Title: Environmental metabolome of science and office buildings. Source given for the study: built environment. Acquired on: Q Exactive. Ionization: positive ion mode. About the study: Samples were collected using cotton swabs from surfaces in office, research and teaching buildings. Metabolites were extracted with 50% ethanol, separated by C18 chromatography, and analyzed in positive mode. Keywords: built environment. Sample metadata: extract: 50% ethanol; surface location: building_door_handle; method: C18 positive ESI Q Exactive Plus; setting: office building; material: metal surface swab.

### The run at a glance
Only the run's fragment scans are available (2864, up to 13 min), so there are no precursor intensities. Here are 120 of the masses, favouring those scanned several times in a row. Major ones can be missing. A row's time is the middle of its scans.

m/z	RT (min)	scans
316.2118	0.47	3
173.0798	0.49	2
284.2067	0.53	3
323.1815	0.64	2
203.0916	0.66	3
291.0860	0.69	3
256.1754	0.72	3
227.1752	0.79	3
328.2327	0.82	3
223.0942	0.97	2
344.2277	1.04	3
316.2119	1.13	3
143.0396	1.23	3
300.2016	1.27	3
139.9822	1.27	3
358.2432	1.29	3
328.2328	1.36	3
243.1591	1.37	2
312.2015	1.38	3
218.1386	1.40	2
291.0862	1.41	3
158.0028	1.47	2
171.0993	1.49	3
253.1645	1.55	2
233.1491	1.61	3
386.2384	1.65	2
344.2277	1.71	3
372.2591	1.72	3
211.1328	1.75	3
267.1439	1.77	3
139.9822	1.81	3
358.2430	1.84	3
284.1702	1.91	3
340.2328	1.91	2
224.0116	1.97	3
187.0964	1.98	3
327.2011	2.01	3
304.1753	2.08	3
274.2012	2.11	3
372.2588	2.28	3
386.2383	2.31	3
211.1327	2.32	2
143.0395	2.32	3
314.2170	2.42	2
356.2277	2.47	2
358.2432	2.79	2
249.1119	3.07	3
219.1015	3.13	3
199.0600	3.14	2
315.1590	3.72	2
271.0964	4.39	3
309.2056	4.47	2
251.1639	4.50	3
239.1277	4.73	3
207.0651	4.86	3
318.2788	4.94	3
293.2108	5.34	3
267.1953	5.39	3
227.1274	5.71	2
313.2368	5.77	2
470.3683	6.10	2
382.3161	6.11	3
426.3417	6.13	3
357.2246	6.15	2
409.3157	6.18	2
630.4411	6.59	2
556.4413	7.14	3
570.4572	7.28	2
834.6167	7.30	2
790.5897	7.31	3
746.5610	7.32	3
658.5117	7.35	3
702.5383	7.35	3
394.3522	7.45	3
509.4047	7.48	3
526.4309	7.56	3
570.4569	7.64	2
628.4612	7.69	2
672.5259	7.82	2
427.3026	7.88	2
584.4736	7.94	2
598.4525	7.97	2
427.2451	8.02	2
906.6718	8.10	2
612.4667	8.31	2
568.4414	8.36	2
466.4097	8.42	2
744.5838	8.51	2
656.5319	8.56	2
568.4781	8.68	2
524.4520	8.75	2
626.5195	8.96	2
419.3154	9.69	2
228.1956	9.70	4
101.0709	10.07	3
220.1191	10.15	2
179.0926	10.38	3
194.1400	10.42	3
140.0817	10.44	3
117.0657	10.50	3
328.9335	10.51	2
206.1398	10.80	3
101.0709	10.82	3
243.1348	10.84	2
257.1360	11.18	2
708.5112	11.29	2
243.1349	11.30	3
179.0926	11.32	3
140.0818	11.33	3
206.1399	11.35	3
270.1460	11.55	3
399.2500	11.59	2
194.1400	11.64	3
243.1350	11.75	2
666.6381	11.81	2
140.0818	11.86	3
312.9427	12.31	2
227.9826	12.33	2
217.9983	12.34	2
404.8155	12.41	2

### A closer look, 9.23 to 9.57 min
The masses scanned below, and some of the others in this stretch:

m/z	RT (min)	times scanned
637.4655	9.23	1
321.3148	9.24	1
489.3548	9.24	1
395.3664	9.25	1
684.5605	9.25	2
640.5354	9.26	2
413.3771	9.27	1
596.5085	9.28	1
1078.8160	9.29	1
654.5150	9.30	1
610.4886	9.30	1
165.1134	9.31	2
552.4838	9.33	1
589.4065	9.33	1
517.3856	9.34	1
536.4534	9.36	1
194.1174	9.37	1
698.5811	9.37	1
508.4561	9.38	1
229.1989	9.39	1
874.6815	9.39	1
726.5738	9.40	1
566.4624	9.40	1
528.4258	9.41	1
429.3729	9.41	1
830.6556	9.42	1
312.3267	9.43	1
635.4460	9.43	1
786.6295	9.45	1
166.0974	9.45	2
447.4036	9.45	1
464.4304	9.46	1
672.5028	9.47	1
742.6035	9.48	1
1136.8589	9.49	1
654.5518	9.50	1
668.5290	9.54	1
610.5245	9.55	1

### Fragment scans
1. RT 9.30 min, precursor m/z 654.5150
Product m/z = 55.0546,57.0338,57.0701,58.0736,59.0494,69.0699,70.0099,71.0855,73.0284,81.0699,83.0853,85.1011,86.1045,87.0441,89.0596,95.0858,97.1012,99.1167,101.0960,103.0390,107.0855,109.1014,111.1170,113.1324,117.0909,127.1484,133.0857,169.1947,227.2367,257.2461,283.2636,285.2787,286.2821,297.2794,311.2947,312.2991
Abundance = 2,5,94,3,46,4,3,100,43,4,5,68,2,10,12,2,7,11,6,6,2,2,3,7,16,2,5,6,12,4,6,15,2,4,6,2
Tentatively CCCCCCCCCCCCCCCCCCOCCOCCOCCOCCOCCOCCOCCOCC(=O)O or a related isomer (C34H68O10, [M+NH4]+). Class: Carboxylic acids and derivatives. A better scan would help confirm this.
Assigned peaks: 57.0338 C3H5O+ | 57.0701 C4H9+ | 59.0494 C3H7O+ | 69.0699 C5H9+ | 71.0855 C5H11+ | 73.0284 C3H5O2+ | 83.0853 C6H11+ | 85.1011 C6H13+ | 87.0441 C4H7O2+ | 97.1012 C7H13+ | 99.1167 C7H15+ | 101.0960 C6H13O+ | 103.0390 C4H7O3+ | 113.1324 C8H17+ | 117.0909 C6H13O2+ | 169.1947 C12H25+ | 227.2367 C15H31O+ | 283.2636 C18H35O2+ | 285.2787 C18H37O2+ | 311.2947 C20H39O2+

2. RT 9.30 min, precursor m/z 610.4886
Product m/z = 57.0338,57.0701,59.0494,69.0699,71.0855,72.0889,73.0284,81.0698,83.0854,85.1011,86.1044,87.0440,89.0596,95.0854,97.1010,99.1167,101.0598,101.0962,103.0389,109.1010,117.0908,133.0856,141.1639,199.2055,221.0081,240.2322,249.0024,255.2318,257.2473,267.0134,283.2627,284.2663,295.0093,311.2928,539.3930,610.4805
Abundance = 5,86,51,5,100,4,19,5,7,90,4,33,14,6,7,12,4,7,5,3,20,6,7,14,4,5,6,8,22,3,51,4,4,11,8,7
Tentatively CCCCCCCCCCCCCCCCCCOCCOCCOCCOCCOCCOCCOCC(=O)O or a related isomer (C32H64O9, [M+NH4]+). A better scan would help confirm this.
Assigned peaks: 57.0338 C3H5O+ | 57.0701 C4H9+ | 59.0494 C3H7O+ | 69.0699 C5H9+ | 71.0855 C5H11+ | 73.0284 C3H5O2+ | 81.0698 C6H9+ | 83.0854 C6H11+ | 85.1011 C6H13+ | 87.0440 C4H7O2+ | 95.0854 C7H11+ | 97.1010 C7H13+ | 99.1167 C7H15+ | 101.0962 C6H13O+ | 103.0389 C4H7O3+ | 117.0908 C6H13O2+ | 141.1639 C10H21+ | 199.2055 C13H27O+ | 240.2322 C15H30NO+ | 255.2318 C16H31O2+ | 257.2473 C16H33O2+ | 283.2627 C18H35O2+

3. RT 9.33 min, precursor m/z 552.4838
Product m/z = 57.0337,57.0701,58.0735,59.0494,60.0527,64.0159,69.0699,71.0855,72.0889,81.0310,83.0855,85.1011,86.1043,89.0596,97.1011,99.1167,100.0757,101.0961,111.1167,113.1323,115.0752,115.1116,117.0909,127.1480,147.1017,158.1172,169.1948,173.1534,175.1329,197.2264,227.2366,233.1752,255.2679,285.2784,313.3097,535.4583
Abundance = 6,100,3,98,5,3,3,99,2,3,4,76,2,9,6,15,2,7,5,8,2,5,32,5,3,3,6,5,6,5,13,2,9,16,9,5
Ion C30H66NO7+, likely [M+NH4]+ of C30H62O7; structure open.
Possible structures for C30H62O7 [M+NH4]+ (probability): CCCCCCCCCCCCOCC(C)OCC(C)OCC(C)OCC(C)OCC(C)OCC(C)O, p=0.38 | CCCCCCCCCCCCCCCOCC(C)OCC(C)OCC(C)OCCOCCOCCO, p=0.05 | none of these, p=0.57
Assigned peaks: 57.0337 C3H5O+ | 57.0701 C4H9+ | 59.0494 C3H7O+ | 71.0855 C5H11+ | 85.1011 C6H13+ | 97.1011 C7H13+ | 99.1167 C7H15+ | 101.0961 C6H13O+ | 111.1167 C8H15+ | 113.1323 C8H17+ | 115.1116 C7H15O+ | 117.0909 C6H13O2+ | 127.1480 C9H19+ | 169.1948 C12H25+ | 173.1534 C10H21O2+ | 175.1329 C9H19O3+ | 197.2264 C14H29+ | 227.2366 C15H31O+ | 255.2679 C17H35O+ | 285.2784 C18H37O2+

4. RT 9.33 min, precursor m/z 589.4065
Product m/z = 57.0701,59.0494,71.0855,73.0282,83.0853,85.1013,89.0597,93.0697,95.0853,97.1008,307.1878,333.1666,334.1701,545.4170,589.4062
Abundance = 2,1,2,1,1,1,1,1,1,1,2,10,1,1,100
Ion C33H58NaO7+, likely [M+Na]+ of C33H58O7; structure open. This ion alone may not settle the call.
Assigned peaks: 57.0701 C4H9+ | 59.0494 C3H7O+ | 71.0855 C5H11+ | 73.0282 C3H5O2+ | 83.0853 C6H11+ | 85.1013 C6H13+ | 93.0697 C7H9+ | 95.0853 C7H11+ | 97.1008 C7H13+ | 307.1878 C16H28NaO4+ | 333.1666 C17H26NaO5+ | 545.4170 C32H58NaO5+ (CO2 lost) | 589.4062 C33H58NaO7+ precursor

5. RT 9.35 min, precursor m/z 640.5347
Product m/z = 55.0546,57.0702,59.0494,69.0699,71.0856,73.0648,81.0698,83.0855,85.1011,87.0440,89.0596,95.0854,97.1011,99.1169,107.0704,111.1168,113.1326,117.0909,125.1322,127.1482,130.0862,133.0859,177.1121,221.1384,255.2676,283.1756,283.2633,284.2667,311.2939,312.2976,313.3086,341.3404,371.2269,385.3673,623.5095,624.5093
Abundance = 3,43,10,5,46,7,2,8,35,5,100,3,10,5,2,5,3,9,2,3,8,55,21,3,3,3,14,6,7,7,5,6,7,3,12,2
Tentatively CCCCCCCCCCCCCCCCCCOCCOCCOCCOCCOCCOCCOCCOCCO or a related isomer (C34H70O9, [M+NH4]+).
Assigned peaks: 57.0702 C4H9+ | 59.0494 C3H7O+ | 69.0699 C5H9+ | 71.0856 C5H11+ | 73.0648 C4H9O+ | 83.0855 C6H11+ | 85.1011 C6H13+ | 87.0440 C4H7O2+ | 97.1011 C7H13+ | 99.1169 C7H15+ | 111.1168 C8H15+ | 117.0909 C6H13O2+ | 283.2633 C18H35O2+ | 311.2939 C20H39O2+ | 341.3404 C22H45O2+ | 371.2269 C16H35O9+ | 623.5095 C34H71O9+ (NH3 lost)

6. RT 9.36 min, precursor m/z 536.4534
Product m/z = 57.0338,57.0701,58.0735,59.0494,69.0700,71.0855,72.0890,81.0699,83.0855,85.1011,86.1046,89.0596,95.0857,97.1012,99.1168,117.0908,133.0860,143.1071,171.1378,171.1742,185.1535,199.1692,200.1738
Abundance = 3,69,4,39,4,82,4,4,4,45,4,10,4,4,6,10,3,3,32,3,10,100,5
Fragments with one fitting formula: 171.1378 C10H19O2+, 117.0908 C6H13O2+, 99.1168 C7H15+, 89.0596 C4H9O2+, 85.1011 C6H13+, 71.0855 C5H11+, 59.0494 C3H7O+, 57.0701 C4H9+.

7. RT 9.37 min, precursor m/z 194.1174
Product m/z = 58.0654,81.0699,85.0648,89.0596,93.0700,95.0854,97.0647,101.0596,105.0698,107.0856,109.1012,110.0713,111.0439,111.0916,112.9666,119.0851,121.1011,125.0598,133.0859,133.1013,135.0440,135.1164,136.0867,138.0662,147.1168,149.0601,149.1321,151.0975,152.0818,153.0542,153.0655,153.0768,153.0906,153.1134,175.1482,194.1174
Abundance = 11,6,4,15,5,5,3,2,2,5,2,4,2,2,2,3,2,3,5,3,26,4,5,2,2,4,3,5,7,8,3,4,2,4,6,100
Ion C11H16NO2+, likely [M+H]+ of C11H15NO2; structure open.
Assigned peaks: 58.0654 C3H8N+ | 81.0699 C6H9+ | 85.0648 C5H9O+ | 93.0700 C7H9+ | 95.0854 C7H11+ (C4H5NO2 lost) | 97.0647 C6H9O+ (C5H7NO lost) | 101.0596 C5H9O2+ (C6H7N lost) | 105.0698 C8H9+ (C3H7NO2 lost) | 107.0856 C8H11+ (C3H5NO2 lost) | 109.1012 C8H13+ (C3H3NO2 lost) | 111.0439 C6H7O2+ (C5H9N lost) | 119.0851 C9H11+ (C2H5NO2 lost) | 121.1011 C9H13+ (C2H3NO2 lost) | 125.0598 C7H9O2+ (C4H7N lost) | 133.1013 C10H13+ (CH3NO2 lost) | 135.0440 C8H7O2+ (C3H9N lost) | 135.1164 C10H15+ (CHNO2 lost) | 149.0601 C9H9O2+ (C2H7N lost) | 153.0906 C9H13O2+ (C2H3N lost) | 194.1174 C11H16NO2+ precursor

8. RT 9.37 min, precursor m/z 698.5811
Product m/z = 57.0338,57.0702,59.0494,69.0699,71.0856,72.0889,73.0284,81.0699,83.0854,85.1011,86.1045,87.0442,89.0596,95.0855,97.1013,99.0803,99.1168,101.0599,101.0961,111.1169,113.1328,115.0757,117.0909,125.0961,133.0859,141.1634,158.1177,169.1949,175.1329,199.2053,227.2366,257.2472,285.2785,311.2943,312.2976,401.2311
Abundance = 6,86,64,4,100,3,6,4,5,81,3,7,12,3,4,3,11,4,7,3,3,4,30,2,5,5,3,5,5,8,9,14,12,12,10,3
Fragments with one fitting formula: 169.1949 C12H25+, 141.1634 C10H21+, 117.0909 C6H13O2+, 101.0961 C6H13O+, 99.1168 C7H15+, 89.0596 C4H9O2+, 87.0442 C4H7O2+, 85.1011 C6H13+, 83.0854 C6H11+, 73.0284 C3H5O2+, 71.0856 C5H11+, 59.0494 C3H7O+, 57.0702 C4H9+, 57.0338 C3H5O+.

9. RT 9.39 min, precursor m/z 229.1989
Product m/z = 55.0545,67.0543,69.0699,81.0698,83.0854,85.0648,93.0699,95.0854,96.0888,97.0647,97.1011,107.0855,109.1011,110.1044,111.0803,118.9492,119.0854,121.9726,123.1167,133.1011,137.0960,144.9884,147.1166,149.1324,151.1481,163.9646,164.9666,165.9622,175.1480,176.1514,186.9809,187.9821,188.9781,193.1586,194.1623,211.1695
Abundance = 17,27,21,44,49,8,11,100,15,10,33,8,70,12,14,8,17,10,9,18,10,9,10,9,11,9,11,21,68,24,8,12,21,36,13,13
Composition C13H26NO2+; not identified further. What was isolated is the M+1 isotope of that ion.

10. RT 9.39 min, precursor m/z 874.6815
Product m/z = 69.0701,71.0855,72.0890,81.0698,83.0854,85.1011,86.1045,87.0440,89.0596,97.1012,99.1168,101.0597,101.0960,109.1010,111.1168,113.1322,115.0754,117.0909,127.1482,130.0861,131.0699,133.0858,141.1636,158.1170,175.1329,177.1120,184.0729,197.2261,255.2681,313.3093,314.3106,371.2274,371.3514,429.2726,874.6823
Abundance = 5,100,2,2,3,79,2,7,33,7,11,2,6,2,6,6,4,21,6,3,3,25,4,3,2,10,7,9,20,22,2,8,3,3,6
Ion C45H96NO14+, likely [M+NH4]+ of C45H92O14; structure open.
Assigned peaks: 69.0701 C5H9+ | 71.0855 C5H11+ | 85.1011 C6H13+ | 87.0440 C4H7O2+ | 89.0596 C4H9O2+ | 97.1012 C7H13+ | 99.1168 C7H15+ | 101.0960 C6H13O+ | 111.1168 C8H15+ | 113.1322 C8H17+ | 117.0909 C6H13O2+ | 127.1482 C9H19+ | 133.0858 C6H13O3+ | 177.1120 C8H17O4+ | 197.2261 C14H29+ | 255.2681 C17H35O+ | 313.3093 C20H41O2+ | 371.2274 C16H35O9+ | 874.6823 C45H96NO14+ precursor

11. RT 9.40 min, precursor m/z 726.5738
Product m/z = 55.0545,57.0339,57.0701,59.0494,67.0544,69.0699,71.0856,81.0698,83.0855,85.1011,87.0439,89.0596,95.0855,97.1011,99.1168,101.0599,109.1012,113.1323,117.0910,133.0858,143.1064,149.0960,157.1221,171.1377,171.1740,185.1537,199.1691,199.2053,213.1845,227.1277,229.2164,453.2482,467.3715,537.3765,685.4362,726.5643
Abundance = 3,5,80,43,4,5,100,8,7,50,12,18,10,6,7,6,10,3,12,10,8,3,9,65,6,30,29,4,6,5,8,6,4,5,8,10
Ion C38H80NO11+, likely [M+NH4]+ of C38H76O11; structure open. A better scan would help confirm this.
Possible structures for C38H76O11 [M+NH4]+ (probability): CCCCCCCCC=CCCCCCCCCOCCOCCOCCOCCOCCOCCOCCOCCOCCOCCO, p=0.10 | CCCCCCCCCCCCCCCCCCOCCOCCOCCOC=COCCOCCOCCOCCOCCOCCO, p=0.04 | CCCCCCCCCCCCOCCOCCOCCOCCOCCOCCOCCOCCOCCOC(=O)CCCCCCC, p=0.03 | none of these, p=0.83
Assigned peaks: 57.0339 C3H5O+ | 57.0701 C4H9+ | 59.0494 C3H7O+ | 67.0544 C5H7+ | 69.0699 C5H9+ | 71.0856 C5H11+ | 81.0698 C6H9+ | 83.0855 C6H11+ | 85.1011 C6H13+ | 87.0439 C4H7O2+ | 95.0855 C7H11+ | 97.1011 C7H13+ | 99.1168 C7H15+ | 101.0599 C5H9O2+ | 109.1012 C8H13+ | 117.0910 C6H13O2+ | 143.1064 C8H15O2+ | 157.1221 C9H17O2+ | 171.1377 C10H19O2+ | 171.1740 C11H23O+ | 185.1537 C11H21O2+ | 199.1691 C12H23O2+ | 199.2053 C13H27O+ | 213.1845 C13H25O2+ | 227.1277 C12H19O4+ | 229.2164 C14H29O2+ | 726.5643 C38H80NO11+ precursor

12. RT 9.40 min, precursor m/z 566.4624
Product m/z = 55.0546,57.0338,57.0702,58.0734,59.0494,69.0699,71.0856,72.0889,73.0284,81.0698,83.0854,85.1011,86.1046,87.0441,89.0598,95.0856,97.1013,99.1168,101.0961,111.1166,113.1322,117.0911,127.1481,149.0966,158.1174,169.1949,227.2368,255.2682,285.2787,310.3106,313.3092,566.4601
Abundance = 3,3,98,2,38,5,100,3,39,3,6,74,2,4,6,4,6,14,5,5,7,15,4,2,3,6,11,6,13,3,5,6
Ion C30H64NO8+, likely [M+NH4]+ of C30H60O8; structure open. This ion alone may not settle the call.
Assigned peaks: 57.0702 C4H9+ | 59.0494 C3H7O+ | 69.0699 C5H9+ | 71.0856 C5H11+ | 73.0284 C3H5O2+ | 83.0854 C6H11+ | 85.1011 C6H13+ | 97.1013 C7H13+ | 99.1168 C7H15+ | 101.0961 C6H13O+ | 111.1166 C8H15+ | 113.1322 C8H17+ | 117.0911 C6H13O2+ | 127.1481 C9H19+ | 169.1949 C12H25+ | 227.2368 C15H31O+ | 255.2682 C17H35O+ | 285.2787 C18H37O2+ | 313.3092 C20H41O2+ | 566.4601 C30H64NO8+ precursor

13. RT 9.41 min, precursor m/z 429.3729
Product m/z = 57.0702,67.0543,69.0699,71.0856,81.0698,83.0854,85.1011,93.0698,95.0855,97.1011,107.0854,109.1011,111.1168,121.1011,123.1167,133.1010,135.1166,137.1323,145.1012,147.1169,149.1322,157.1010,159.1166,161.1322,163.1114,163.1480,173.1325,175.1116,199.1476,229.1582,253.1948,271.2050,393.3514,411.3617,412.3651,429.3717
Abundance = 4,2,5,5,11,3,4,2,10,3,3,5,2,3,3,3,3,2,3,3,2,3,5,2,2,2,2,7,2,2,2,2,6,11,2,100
Tentatively CCC(CCC(C)C1CCC2C3C(=O)C=C4CC(O)CCC4(C)C3CCC12C)C(C)C or a related isomer (C29H48O2, [M+H]+).
Possible structures for C29H48O2 [M+H]+ (probability): CCC(CCC(C)C1CCC2C3C(=O)C=C4CC(O)CCC4(C)C3CCC12C)C(C)C, p=0.12 | 6alpha-hydroxystigmast-4-en-3-one, CCC(CCC(C)C1CCC2C3CC(O)C4=CC(=O)CCC4(C)C3CCC12C)C(C)C, p=0.10 | CCC(CCC(C)C1CCC2C3C(C=O)=C4CC(O)CCC4(C)C3CCC12C)C(C)C, p=0.05 | none of these, p=0.73
Assigned peaks: 57.0702 C4H9+ | 67.0543 C5H7+ | 69.0699 C5H9+ | 71.0856 C5H11+ | 81.0698 C6H9+ | 83.0854 C6H11+ | 85.1011 C6H13+ | 93.0698 C7H9+ | 95.0855 C7H11+ | 97.1011 C7H13+ | 107.0854 C8H11+ | 109.1011 C8H13+ | 111.1168 C8H15+ | 121.1011 C9H13+ | 123.1167 C9H15+ | 133.1010 C10H13+ | 135.1166 C10H15+ | 137.1323 C10H17+ | 145.1012 C11H13+ | 147.1169 C11H15+ | 149.1322 C11H17+ | 157.1010 C12H13+ | 159.1166 C12H15+ | 161.1322 C12H17+ | 163.1114 C11H15O+ | 163.1480 C12H19+ | 173.1325 C13H17+ | 175.1116 C12H15O+ | 199.1476 C15H19+ | 229.1582 C16H21O+ | 271.2050 C19H27O+ | 393.3514 C29H45+ (2 H2O lost) | 411.3617 C29H47O+ (H2O lost) | 429.3717 C29H49O2+ precursor

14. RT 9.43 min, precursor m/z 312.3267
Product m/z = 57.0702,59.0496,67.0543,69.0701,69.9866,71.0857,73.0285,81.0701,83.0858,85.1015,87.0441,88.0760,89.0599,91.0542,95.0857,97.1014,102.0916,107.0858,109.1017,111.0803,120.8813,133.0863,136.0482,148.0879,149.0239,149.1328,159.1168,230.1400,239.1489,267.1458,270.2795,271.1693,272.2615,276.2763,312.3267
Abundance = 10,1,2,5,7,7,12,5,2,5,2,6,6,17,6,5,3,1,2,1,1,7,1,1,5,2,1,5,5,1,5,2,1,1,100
Composition C20H42NO+; not identified further.

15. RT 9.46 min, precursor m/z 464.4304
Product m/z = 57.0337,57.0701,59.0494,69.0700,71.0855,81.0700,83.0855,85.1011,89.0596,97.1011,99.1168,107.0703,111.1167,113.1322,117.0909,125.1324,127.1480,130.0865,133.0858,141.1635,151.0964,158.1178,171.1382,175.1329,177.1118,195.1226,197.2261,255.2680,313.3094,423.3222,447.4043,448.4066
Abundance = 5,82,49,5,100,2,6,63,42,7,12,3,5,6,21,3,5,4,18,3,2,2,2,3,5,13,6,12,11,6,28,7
Tentatively 2-[2-[2-(2-octadecoxyethoxy)ethoxy]ethoxy]ethanol, CCCCCCCCCCCCCCCCCCOCCOCCOCCOCCO or a related isomer (C26H54O5, [M+NH4]+).
Possible structures for C26H54O5 [M+NH4]+ (probability): 2-[2-[2-(2-octadecoxyethoxy)ethoxy]ethoxy]ethanol, CCCCCCCCCCCCCCCCCCOCCOCCOCCOCCO, p=0.42 | none of these, p=0.58
Assigned peaks: 57.0337 C3H5O+ | 57.0701 C4H9+ | 59.0494 C3H7O+ | 69.0700 C5H9+ | 71.0855 C5H11+ | 83.0855 C6H11+ | 85.1011 C6H13+ | 97.1011 C7H13+ | 99.1168 C7H15+ | 111.1167 C8H15+ | 113.1322 C8H17+ | 117.0909 C6H13O2+ | 127.1480 C9H19+ | 195.1226 C8H19O5+ | 197.2261 C14H29+ | 255.2680 C17H35O+ | 447.4043 C26H55O5+ (NH3 lost)

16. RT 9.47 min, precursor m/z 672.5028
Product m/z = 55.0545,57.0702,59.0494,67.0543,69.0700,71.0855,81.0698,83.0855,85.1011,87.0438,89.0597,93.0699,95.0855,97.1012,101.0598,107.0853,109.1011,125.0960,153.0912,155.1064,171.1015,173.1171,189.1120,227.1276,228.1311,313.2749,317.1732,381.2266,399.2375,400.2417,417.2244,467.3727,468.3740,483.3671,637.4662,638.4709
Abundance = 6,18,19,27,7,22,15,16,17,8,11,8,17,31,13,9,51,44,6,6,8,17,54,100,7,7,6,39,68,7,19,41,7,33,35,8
Best ion formula, uncertain: C37H70NO9+.
Assigned peaks: 55.0545 C4H7+ | 57.0702 C4H9+ | 59.0494 C3H7O+ | 67.0543 C5H7+ | 69.0700 C5H9+ | 71.0855 C5H11+ | 81.0698 C6H9+ | 83.0855 C6H11+ | 85.1011 C6H13+ | 87.0438 C4H7O2+ | 93.0699 C7H9+ | 95.0855 C7H11+ | 97.1012 C7H13+ | 101.0598 C5H9O2+ | 107.0853 C8H11+ | 109.1011 C8H13+ | 125.0960 C8H13O+ | 153.0912 C9H13O2+ | 155.1064 C9H15O2+ | 171.1015 C9H15O3+ | 173.1171 C9H17O3+ | 189.1120 C9H17O4+ | 227.1276 C12H19O4+ | 399.2375 C21H35O7+ | 467.3727 C28H51O5+ | 483.3671 C28H51O6+ | 637.4662 C37H65O8+ (H2O + NH3 lost)

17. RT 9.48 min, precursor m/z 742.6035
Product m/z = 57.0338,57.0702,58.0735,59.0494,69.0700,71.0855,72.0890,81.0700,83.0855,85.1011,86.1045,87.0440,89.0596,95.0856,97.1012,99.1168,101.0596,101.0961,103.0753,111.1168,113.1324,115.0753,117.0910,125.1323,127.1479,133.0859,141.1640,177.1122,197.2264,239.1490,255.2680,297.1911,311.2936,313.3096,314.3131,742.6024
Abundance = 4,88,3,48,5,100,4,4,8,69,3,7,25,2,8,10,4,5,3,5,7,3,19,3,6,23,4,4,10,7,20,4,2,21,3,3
Ion C39H84NO11+, likely [M+NH4]+ of C39H80O11; structure open. Class: Organooxygen compounds.
Possible structures for C39H80O11 [M+NH4]+ (probability): CCCCCCCCCCCCOCCOCCOCCOCCOCCOCCOCCOCCOCCOCCOCCCCCCC, p=0.05 | CCCCCCCCCCCCOCCOCCOCCOCC(C)OCC(C)OCC(C)OCC(C)OCC(C)OCC(C)OCC(C)O (in silico), p=0.05 | CCCCCCCCCCCCOCC(C)OCC(C)OCC(C)OCC(C)OCC(C)OCC(C)OCC(C)OCCOCCOCCO (in silico), p=0.03 | none of these, p=0.87
Assigned peaks: 57.0338 C3H5O+ | 57.0702 C4H9+ | 59.0494 C3H7O+ | 69.0700 C5H9+ | 71.0855 C5H11+ | 83.0855 C6H11+ | 85.1011 C6H13+ | 87.0440 C4H7O2+ | 97.1012 C7H13+ | 99.1168 C7H15+ | 101.0961 C6H13O+ | 111.1168 C8H15+ | 113.1324 C8H17+ | 117.0910 C6H13O2+ | 127.1479 C9H19+ | 197.2264 C14H29+ | 239.1490 C10H23O6+ | 255.2680 C17H35O+ | 297.1911 C13H29O7+ | 313.3096 C20H41O2+ | 742.6024 C39H84NO11+ precursor

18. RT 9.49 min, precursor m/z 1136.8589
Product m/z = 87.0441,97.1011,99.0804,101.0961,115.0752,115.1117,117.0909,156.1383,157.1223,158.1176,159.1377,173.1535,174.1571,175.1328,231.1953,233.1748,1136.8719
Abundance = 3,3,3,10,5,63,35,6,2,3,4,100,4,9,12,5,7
Fragments with one fitting formula: 173.1535 C10H21O2+, 156.1383 C9H18NO+, 117.0909 C6H13O2+, 115.1117 C7H15O+, 101.0961 C6H13O+.

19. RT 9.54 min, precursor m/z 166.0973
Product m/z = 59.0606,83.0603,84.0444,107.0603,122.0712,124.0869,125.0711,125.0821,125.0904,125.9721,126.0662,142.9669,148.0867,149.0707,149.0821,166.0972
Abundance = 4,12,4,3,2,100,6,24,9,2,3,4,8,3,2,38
Ion C8H12N3O+, likely [M+H]+ of C8H11N3O; structure open.
Possible structures for C8H11N3O [M+H]+ (probability): N-(2,5-dimethylpyrimidin-4-yl)acetamide, CC(=O)Nc1nc(C)ncc1C (in silico), p=0.09 | CC(=O)Nc1cnc(C)nc1C (in silico), p=0.04 | CC(=O)Nc1nc(C)cnc1C (in silico), p=0.04 | none of these, p=0.83
Assigned peaks: 83.0603 C4H7N2+ (C4H5NO lost) | 124.0869 C6H10N3+ (C2H2O lost) | 125.0711 C6H9N2O+ (C2H3N lost) | 148.0867 C8H10N3+ (H2O lost) | 166.0972 C8H12N3O+ precursor

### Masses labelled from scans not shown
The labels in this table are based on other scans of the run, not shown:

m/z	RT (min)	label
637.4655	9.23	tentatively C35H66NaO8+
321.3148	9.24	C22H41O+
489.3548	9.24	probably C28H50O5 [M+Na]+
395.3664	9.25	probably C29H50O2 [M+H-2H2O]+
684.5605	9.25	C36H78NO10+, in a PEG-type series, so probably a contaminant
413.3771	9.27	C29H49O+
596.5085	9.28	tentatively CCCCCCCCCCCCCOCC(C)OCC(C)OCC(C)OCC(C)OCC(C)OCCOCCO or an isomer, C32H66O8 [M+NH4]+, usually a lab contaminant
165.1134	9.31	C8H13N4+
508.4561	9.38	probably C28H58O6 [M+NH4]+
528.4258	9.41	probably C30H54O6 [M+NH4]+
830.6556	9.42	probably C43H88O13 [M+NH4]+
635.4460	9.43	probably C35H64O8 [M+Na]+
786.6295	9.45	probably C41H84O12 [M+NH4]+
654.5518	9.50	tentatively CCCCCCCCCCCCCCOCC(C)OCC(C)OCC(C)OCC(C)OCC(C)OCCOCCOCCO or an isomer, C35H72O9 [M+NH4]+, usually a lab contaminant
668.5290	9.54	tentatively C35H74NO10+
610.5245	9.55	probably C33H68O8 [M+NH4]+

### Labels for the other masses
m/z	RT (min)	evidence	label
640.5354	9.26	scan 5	tentatively CCCCCCCCCCCCCCCCCCOCCOCCOCCOCCOCCOCCOCCOCCO or an isomer, C34H70O9 [M+NH4]+, usually a lab contaminant
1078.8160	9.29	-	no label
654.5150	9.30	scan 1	tentatively CCCCCCCCCCCCCCCCCCOCCOCCOCCOCCOCCOCCOCCOCC(=O)O or an isomer, C34H68O10 [M+NH4]+, usually a lab contaminant
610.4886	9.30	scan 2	tentatively CCCCCCCCCCCCCCCCCCOCCOCCOCCOCCOCCOCCOCC(=O)O or an isomer, C32H64O9 [M+NH4]+, usually a lab contaminant
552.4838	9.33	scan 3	probably C30H62O7 [M+NH4]+
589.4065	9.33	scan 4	probably C33H58O7 [M+Na]+
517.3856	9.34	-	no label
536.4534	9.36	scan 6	no label
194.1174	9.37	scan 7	probably C11H15NO2 [M+H]+
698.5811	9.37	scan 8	no label
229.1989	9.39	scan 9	perhaps an isotope peak of C13H26NO2+
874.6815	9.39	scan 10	probably C45H92O14 [M+NH4]+
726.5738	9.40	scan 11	probably C38H76O11 [M+NH4]+
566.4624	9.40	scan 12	probably C30H60O8 [M+NH4]+
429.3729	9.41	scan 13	tentatively CCC(CCC(C)C1CCC2C3C(=O)C=C4CC(O)CCC4(C)C3CCC12C)C(C)C or an isomer, C29H48O2 [M+H]+
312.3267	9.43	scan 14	probably C20H42NO+
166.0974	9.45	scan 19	probably C8H11N3O [M+H]+
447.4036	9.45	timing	probably [M+H]+ of the molecule that gives 464.4304 (C26H54O5), usually a lab contaminant
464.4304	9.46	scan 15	tentatively 2-[2-[2-(2-octadecoxyethoxy)ethoxy]ethoxy]ethanol or an isomer, C26H54O5 [M+NH4]+, usually a lab contaminant
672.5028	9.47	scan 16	tentatively C37H70NO9+
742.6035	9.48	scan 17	probably C39H80O11 [M+NH4]+
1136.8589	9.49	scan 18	no label

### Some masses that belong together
- At 9.46 min, 2 masses probably come from one molecule, tentatively 2-[2-[2-(2-octadecoxyethoxy)ethoxy]ethoxy]ethanol or an isomer (C26H54O5), usually a lab contaminant: 464.4304 [M+NH4]+ and 447.4036 [M+H]+.